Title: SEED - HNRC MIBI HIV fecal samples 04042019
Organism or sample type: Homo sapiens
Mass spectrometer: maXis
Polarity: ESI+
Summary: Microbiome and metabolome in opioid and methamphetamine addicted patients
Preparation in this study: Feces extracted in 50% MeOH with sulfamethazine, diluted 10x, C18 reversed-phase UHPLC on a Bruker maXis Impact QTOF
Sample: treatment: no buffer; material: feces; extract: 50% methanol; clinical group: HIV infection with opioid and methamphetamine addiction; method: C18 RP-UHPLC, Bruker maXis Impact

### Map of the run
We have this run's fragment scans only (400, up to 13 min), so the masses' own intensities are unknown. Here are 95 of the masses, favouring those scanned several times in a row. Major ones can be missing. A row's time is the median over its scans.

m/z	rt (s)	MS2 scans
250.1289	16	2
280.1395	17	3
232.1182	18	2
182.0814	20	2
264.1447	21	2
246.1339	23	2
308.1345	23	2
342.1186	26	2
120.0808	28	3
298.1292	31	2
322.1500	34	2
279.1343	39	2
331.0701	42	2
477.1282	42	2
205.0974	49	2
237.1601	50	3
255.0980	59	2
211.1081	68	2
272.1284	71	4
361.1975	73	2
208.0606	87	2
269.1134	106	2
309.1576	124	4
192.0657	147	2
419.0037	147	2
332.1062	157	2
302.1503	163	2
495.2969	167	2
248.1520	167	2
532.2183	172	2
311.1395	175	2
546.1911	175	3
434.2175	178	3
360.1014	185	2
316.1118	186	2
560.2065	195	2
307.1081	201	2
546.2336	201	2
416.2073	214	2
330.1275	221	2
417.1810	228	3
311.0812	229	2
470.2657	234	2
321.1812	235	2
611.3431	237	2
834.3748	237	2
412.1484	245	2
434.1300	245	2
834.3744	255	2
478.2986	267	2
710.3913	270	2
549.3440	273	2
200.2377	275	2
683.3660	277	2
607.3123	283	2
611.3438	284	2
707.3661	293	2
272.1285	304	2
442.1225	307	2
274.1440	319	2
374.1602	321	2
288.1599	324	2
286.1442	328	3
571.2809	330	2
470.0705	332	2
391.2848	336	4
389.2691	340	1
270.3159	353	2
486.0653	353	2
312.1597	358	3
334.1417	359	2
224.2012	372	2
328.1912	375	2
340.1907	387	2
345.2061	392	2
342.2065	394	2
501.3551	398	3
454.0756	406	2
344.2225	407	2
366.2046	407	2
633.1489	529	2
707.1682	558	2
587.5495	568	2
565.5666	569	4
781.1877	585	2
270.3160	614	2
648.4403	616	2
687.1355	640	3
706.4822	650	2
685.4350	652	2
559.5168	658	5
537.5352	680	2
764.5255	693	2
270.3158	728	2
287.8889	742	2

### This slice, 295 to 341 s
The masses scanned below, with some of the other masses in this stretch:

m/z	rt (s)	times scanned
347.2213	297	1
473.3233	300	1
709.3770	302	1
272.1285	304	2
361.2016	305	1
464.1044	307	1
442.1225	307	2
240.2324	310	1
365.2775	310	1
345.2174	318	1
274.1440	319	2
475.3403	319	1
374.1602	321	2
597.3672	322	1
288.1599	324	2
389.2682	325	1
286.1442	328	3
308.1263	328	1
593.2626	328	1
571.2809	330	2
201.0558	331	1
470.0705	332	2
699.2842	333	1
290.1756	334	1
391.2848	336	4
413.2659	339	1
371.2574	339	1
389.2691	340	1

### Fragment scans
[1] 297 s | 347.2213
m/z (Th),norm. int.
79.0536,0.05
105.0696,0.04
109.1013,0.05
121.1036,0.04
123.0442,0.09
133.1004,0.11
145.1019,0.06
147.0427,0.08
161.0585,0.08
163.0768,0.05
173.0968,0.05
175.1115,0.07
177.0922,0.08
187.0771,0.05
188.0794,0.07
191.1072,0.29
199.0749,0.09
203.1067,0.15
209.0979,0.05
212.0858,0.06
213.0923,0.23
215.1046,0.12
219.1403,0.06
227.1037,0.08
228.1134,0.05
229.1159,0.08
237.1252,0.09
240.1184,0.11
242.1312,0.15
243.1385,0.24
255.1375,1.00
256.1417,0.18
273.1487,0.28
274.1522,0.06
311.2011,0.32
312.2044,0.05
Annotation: Ion formula probably C21H31O4+.

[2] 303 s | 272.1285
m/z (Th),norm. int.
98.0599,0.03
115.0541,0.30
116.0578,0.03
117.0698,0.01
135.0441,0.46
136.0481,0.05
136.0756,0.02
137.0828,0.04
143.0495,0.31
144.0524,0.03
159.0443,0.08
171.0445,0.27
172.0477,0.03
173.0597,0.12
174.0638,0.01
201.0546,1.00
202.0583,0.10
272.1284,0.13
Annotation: [M+H]+, C16H17NO3, O=C(C=CC=Cc1ccc2c(c1)OCO2)N1CCCC1, Piperyline [level 2] No standard was run, so an isomer is possible.
Peak formulas, by exact mass:
  m/z 98.0599 C5H8NO+ (piece *C(=O)N1CCCC1)
  m/z 115.0541 C9H7+
  m/z 117.0698 C9H9+
  m/z 135.0441 C8H7O2+
  m/z 136.0756 C8H10NO+
  m/z 143.0495 C10H7O+
  m/z 159.0443 C10H7O2+
  m/z 171.0445 C11H7O2+
  m/z 173.0597 C11H9O2+ (piece *C=CC=Cc1ccc2c(c1)OCO2)
  m/z 201.0546 C12H9O3+ (piece *C(=O)C=CC=Cc1ccc2c(c1)OCO2)
  m/z 272.1284 C16H18NO3+ (precursor)

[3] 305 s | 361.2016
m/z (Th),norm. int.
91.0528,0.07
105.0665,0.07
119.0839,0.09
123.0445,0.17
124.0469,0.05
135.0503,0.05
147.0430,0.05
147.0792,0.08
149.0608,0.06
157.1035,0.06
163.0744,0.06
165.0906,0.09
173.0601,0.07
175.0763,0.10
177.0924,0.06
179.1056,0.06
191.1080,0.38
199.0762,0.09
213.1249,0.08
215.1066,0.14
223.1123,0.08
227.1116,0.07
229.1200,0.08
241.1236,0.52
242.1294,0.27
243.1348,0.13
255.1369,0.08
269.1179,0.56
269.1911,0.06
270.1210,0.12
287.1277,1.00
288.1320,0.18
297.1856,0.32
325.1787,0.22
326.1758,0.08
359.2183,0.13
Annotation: Precursor loses CH2O2 + H2O to 297.1856. Fragments with one fitting formula: 123.0445 C7H7O2+. No formula scored well. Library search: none.

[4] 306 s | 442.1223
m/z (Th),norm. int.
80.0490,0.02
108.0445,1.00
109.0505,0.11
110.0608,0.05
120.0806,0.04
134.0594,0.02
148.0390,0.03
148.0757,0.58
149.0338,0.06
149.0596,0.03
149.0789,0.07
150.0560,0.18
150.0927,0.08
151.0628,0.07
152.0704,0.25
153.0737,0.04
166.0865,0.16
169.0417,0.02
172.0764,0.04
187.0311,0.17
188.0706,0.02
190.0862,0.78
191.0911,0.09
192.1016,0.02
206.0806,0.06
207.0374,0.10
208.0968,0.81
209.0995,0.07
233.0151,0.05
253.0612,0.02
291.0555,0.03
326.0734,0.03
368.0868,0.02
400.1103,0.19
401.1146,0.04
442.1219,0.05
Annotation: [M+H]+, C19H18F3N3O6, CC(=O)Nc1ccc(OCC(C)(O)C(=O)Nc2ccc([N+](=O)[O-])c(C(F)(F)F)c2)cc1, Andarine [level 2].
Peak formulas, by exact mass:
  m/z 80.0490 C5H6N+
  m/z 108.0445 C6H6NO+
  m/z 120.0806 C8H10N+
  m/z 134.0594 C8H8NO+ (piece *c1ccc(NC(C)=O)cc1)
  m/z 148.0390 C8H6NO2+
  m/z 148.0757 C9H10NO+
  m/z 149.0338 C7H5N2O2+
  m/z 149.0596 C9H9O2+
  m/z 150.0560 C5H9FNO3+
  m/z 150.0927 C6H13FNO2+
  m/z 152.0704 C8H10NO2+ (piece *Oc1ccc(NC(C)=O)cc1)
  m/z 188.0706 C11H10NO2+
  m/z 190.0862 C11H12NO2+
  m/z 192.1016 C11H14NO2+
  m/z 206.0806 C11H12NO3+
  m/z 208.0968 C11H14NO3+ (piece *C(C)(O)COc1ccc(NC(C)=O)cc1)
  m/z 291.0555 C17H8FN2O2+
  m/z 326.0734 C17H10F2N3O2+
  m/z 400.1103 C17H17F3N3O5+
  m/z 442.1219 C19H19F3N3O6+ (precursor)

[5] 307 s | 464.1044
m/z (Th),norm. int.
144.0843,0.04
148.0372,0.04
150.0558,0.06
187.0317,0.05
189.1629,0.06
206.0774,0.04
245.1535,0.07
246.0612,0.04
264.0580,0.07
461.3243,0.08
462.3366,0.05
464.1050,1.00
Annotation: Appears at about the same time as scan 4, and together they fit one molecule, C19H18F3N3O6, as [M+H]+ there and [M+Na]+ here. The ion is then C19H18F3N3NaO6+.

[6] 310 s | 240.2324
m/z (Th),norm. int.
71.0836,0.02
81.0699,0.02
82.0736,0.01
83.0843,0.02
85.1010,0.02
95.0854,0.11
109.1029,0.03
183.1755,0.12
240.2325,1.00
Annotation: The ion is C15H30NO+. Possibly formed in the source.

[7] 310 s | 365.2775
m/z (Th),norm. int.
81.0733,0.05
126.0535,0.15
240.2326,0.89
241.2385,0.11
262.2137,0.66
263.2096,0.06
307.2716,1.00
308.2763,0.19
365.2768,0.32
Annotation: [M+Na]+ of C19H38N2O3: Lauramidopropyl betaine, CCCCCCCCCCCC(=O)NCCC[N+](C)(C)CC(=O)[O-], or an isomer much like it. Class: Carboxylic acids and derivatives.
Peak formulas, by exact mass:
  m/z 240.2326 C15H30NO+
  m/z 262.2137 C15H29NNaO+
  m/z 263.2096 C14H28N2NaO+
  m/z 307.2716 C17H36N2NaO+
  m/z 365.2768 C19H38N2NaO3+ (precursor)

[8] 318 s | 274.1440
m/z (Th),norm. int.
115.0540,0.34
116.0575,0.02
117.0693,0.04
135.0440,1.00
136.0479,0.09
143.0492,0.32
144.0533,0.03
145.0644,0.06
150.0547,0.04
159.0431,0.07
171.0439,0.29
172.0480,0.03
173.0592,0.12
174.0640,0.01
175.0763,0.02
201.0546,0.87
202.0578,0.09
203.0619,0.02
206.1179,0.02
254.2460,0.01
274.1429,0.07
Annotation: C16H19NO3, seen as [M+H]+. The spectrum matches Piperlonguminine, c1c(C=CC=CC(=O)NCC(C)C)ccc2c1OCO2 (MSI level 2). Isomers are not excluded.
Peak formulas, by exact mass:
  m/z 115.0540 C9H7+
  m/z 117.0693 C9H9+
  m/z 135.0440 C8H7O2+
  m/z 143.0492 C10H7O+
  m/z 145.0644 C10H9O+
  m/z 150.0547 C8H8NO2+
  m/z 159.0431 C10H7O2+
  m/z 171.0439 C11H7O2+
  m/z 173.0592 C11H9O2+ (piece *C=CC=Cc1ccc2c(c1)OCO2)
  m/z 201.0546 C12H9O3+ (piece *C(=O)C=CC=Cc1ccc2c(c1)OCO2)
  m/z 206.1179 C12H16NO2+
  m/z 274.1429 C16H20NO3+ (precursor)

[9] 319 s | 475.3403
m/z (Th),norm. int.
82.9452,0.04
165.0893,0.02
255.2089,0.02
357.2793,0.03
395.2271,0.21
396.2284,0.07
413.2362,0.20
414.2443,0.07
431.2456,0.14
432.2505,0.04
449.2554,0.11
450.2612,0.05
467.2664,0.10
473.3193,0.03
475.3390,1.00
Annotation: The ion is C27H48NaO5+. This ion alone may not settle the call.

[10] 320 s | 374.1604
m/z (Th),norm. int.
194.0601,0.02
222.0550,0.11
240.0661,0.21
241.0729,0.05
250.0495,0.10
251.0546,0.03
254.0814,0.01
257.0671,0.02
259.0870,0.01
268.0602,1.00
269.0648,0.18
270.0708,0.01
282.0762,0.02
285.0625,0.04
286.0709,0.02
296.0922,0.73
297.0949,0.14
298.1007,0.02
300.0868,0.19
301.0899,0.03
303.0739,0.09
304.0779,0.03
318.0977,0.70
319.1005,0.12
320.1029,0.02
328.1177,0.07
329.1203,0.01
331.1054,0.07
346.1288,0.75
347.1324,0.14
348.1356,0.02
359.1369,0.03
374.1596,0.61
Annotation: Ion formula probably C20H24NO6+.
Peak formulas, by exact mass:
  m/z 240.0661 C14H10NO3+
  m/z 296.0922 C17H14NO4+
  m/z 300.0868 C16H14NO5+
  m/z 318.0977 C16H16NO6+
  m/z 328.1177 C18H18NO5+
  m/z 346.1288 C18H20NO6+
  m/z 374.1596 C20H24NO6+ (precursor)

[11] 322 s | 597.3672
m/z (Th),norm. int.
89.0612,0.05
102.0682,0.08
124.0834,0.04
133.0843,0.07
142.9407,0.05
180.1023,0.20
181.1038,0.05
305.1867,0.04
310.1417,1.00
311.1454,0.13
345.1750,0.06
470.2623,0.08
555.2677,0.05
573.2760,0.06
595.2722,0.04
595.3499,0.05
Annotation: Tentatively Stercobilinogen, CCC1C(=O)NC(Cc2[nH]c(Cc3[nH]c(CC4NC(=O)C(C)C4CC)c(C)c3CCC(=O)O)c(CCC(=O)O)c2C)C1C (C33H48N4O6, [M+H]+). This scan alone may not settle the call.
Chance of each structure for C33H48N4O6 [M+H]+:
  Stercobilinogen, CCC1C(=O)NC(Cc2[nH]c(Cc3[nH]c(CC4NC(=O)C(C)C4CC)c(C)c3CCC(=O)O)c(CCC(=O)O)c2C)C1C (0.63)
  other (0.37)
Peak formulas, by exact mass:
  m/z 180.1023 C10H14NO2+
  m/z 305.1867 C17H25N2O3+

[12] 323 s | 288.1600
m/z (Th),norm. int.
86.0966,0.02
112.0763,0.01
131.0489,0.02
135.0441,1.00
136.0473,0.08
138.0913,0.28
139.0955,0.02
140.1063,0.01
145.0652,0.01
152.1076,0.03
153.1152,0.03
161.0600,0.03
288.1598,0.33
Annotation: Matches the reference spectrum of Piperanine. Formula C17H21NO3, ion [M+H]+, structure O=C(C=CCCc1ccc2c(c1)OCO2)N1CCCCC1.
Peak formulas, by exact mass:
  m/z 131.0489 C9H7O+
  m/z 135.0441 C8H7O2+ methylenedioxybenzyl or methoxybenzoyl
  m/z 138.0913 C8H12NO+ (piece *C=CC(=O)N1CCCCC1)
  m/z 140.1063 C8H14NO+ (piece *C=CC(=O)N1CCCCC1)
  m/z 152.1076 C9H14NO+ (piece *CC=CC(=O)N1CCCCC1)
  m/z 161.0600 C10H9O2+
  m/z 288.1598 C17H22NO3+ (precursor)

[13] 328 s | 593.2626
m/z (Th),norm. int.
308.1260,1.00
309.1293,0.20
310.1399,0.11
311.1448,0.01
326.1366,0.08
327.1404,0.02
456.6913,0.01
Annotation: The ion is C34H38N2NaO6+.
Peak formulas, by exact mass:
  m/z 308.1260 C17H19NNaO3+
  m/z 326.1366 C17H21NNaO4+

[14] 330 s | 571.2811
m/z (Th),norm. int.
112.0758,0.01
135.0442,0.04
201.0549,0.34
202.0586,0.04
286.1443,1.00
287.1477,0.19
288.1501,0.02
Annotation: The ion is C34H39N2O6+. Class: Benzodioxoles.
Peak formulas, by exact mass:
  m/z 201.0549 C12H9O3+
  m/z 286.1443 C17H20NO3+

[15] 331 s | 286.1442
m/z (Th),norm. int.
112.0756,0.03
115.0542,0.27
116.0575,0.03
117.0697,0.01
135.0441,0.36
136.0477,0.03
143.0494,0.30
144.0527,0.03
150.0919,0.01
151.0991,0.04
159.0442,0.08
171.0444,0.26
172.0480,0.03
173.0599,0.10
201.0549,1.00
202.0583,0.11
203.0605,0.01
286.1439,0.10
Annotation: Level 2: Piperine | C17H19NO3 | [M+H]+ | O=C(C=CC=Cc1ccc2c(c1)OCO2)N1CCCCC1.
Peak formulas, by exact mass:
  m/z 112.0756 C6H10NO+ (piece *C(=O)N1CCCCC1)
  m/z 115.0542 C9H7+
  m/z 117.0697 C9H9+
  m/z 135.0441 C8H7O2+
  m/z 143.0494 C10H7O+
  m/z 150.0919 C9H12NO+
  m/z 159.0442 C10H7O2+
  m/z 171.0444 C11H7O2+
  m/z 173.0599 C11H9O2+ (piece *C=CC=Cc1ccc2c(c1)OCO2)
  m/z 201.0549 C12H9O3+ (piece *C(=O)C=CC=Cc1ccc2c(c1)OCO2)
  m/z 286.1439 C17H20NO3+ (precursor)

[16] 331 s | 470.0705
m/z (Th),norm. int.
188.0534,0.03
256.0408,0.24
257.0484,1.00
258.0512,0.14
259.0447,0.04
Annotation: Likely formula C21H18F3NO4S2 ([M+H]+, ion C21H19F3NO4S2+).
Chance of each structure for C21H18F3NO4S2 [M+H]+:
  Cc1cc(S(=O)Cc2sc(-c3ccc(C(F)(F)F)cc3)nc2C)ccc1OCC(=O)O (0.46)
  other (0.54)

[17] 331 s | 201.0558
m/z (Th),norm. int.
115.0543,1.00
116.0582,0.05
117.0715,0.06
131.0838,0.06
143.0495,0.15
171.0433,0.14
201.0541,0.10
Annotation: The ion is C12H9O3+.
Peak formulas, by exact mass:
  m/z 115.0543 C9H7+
  m/z 143.0495 C10H7O+
  m/z 171.0433 C11H7O2+
  m/z 201.0541 C12H9O3+ (precursor)

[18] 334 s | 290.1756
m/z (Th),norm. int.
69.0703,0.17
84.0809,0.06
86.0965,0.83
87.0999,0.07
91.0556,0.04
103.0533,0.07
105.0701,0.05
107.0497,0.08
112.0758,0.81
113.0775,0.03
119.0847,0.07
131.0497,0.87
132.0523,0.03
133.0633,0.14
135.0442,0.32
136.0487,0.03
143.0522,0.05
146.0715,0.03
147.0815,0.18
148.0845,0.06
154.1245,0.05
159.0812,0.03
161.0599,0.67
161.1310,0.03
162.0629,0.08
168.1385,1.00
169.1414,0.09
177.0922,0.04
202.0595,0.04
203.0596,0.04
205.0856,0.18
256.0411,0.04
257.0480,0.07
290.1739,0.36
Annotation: The ion is C17H24NO3+.
Peak formulas, by exact mass:
  m/z 69.0703 C5H9+
  m/z 84.0809 C5H10N+
  m/z 86.0965 C5H12N+
  m/z 103.0533 C8H7+
  m/z 105.0701 C8H9+
  m/z 107.0497 C7H7O+
  m/z 112.0758 C6H10NO+
  m/z 119.0847 C9H11+
  m/z 131.0497 C9H7O+
  m/z 135.0442 C8H7O2+
  m/z 161.0599 C10H9O2+
  m/z 168.1385 C10H18NO+
  m/z 205.0856 C12H13O3+
  m/z 290.1739 C17H24NO3+ (precursor)

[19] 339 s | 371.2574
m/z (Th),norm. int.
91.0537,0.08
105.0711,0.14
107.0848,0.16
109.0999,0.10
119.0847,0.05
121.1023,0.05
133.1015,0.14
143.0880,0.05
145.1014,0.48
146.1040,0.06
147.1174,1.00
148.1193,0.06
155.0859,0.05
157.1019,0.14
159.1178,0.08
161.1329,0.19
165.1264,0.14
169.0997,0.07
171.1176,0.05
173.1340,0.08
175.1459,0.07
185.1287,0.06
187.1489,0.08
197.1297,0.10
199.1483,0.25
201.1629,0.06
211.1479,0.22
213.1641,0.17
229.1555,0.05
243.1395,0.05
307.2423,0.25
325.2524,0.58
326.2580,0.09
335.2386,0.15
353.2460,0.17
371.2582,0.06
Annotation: The ion is C24H35O3+. Class: Steroids and steroid derivatives.
Chance of each structure for C24H34O3 [M+H]+:
  CC(CCC(=O)O)C1CCC2C3C=CC4C=CCCC4(C)C3CC(=O)C12C (in silico) (0.10)
  3-Oxo-5beta-chola-8(14),11-dien-24-oic Acid, CC(CCC(=O)O)C1CCC2=C3CCC4CC(=O)CCC4(C)C3C=CC21C (0.04)
  other (0.86)
Peak formulas, by exact mass:
  m/z 91.0537 C7H7+
  m/z 107.0848 C8H11+
  m/z 119.0847 C9H11+
  m/z 133.1015 C10H13+
  m/z 145.1014 C11H13+
  m/z 147.1174 C11H15+
  m/z 155.0859 C12H11+
  m/z 157.1019 C12H13+
  m/z 159.1178 C12H15+
  m/z 161.1329 C12H17+
  m/z 171.1176 C13H15+
  m/z 187.1489 C14H19+
  m/z 199.1483 C15H19+
  m/z 201.1629 C15H21+
  m/z 211.1479 C16H19+
  m/z 213.1641 C16H21+
  m/z 307.2423 C23H31+
  m/z 325.2524 C23H33O+
  m/z 371.2582 C24H35O3+ (precursor)

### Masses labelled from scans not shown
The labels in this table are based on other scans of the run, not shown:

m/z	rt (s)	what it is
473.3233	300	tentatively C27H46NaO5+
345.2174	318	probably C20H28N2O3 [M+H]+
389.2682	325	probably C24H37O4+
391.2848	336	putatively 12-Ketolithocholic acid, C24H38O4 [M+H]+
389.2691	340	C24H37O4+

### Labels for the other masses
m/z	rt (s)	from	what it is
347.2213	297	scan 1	tentatively C21H31O4+
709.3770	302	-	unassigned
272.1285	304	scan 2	putatively Piperyline, C16H17NO3 [M+H]+
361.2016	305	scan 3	unassigned
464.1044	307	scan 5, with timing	probably [M+Na]+ of the molecule that gives 442.1225 (putatively Andarine)
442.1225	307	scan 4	putatively Andarine, C19H18F3N3O6 [M+H]+
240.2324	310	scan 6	probably C15H30NO+
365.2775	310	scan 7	Lauramidopropyl betaine or an isomer, C19H38N2O3 [M+Na]+, usually a lab contaminant
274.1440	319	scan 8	putatively Piperlonguminine, C16H19NO3 [M+H]+
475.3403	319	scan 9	probably C27H48NaO5+
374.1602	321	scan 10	tentatively C20H24NO6+
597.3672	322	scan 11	tentatively Stercobilinogen, C33H48N4O6 [M+H]+
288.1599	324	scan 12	putatively Piperanine, C17H21NO3 [M+H]+
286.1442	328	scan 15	putatively Piperine, C17H19NO3 [M+H]+
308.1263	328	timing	probably [M+Na]+ of the molecule that gives 286.1442 (putatively Piperine)
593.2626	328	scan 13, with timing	probably [2M+Na]+ of the molecule that gives 286.1442 (putatively Piperine)
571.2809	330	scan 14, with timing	probably [2M+H]+ of the molecule that gives 286.1442 (putatively Piperine)
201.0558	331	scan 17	C12H9O3+
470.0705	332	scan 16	probably C21H18F3NO4S2 [M+H]+
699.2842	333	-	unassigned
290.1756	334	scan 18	C17H24NO3+
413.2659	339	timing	probably [M+Na]+ of the molecule that gives 391.2848 (putatively 12-Ketolithocholic acid)
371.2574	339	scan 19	C24H35O3+

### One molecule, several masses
- At 307 s, 2 masses probably come from one molecule, putatively Andarine (C19H18F3N3O6): 442.1225 [M+H]+ and 464.1044 [M+Na]+.
- At 328 s, 4 masses probably come from one molecule, putatively Piperine (C17H19NO3): 286.1442 [M+H]+, 308.1263 [M+Na]+, 571.2809 [2M+H]+ and 593.2626 [2M+Na]+.
- At 336 s, 2 masses probably come from one molecule, putatively 12-Ketolithocholic acid (C24H38O4): 391.2848 [M+H]+ and 413.2659 [M+Na]+.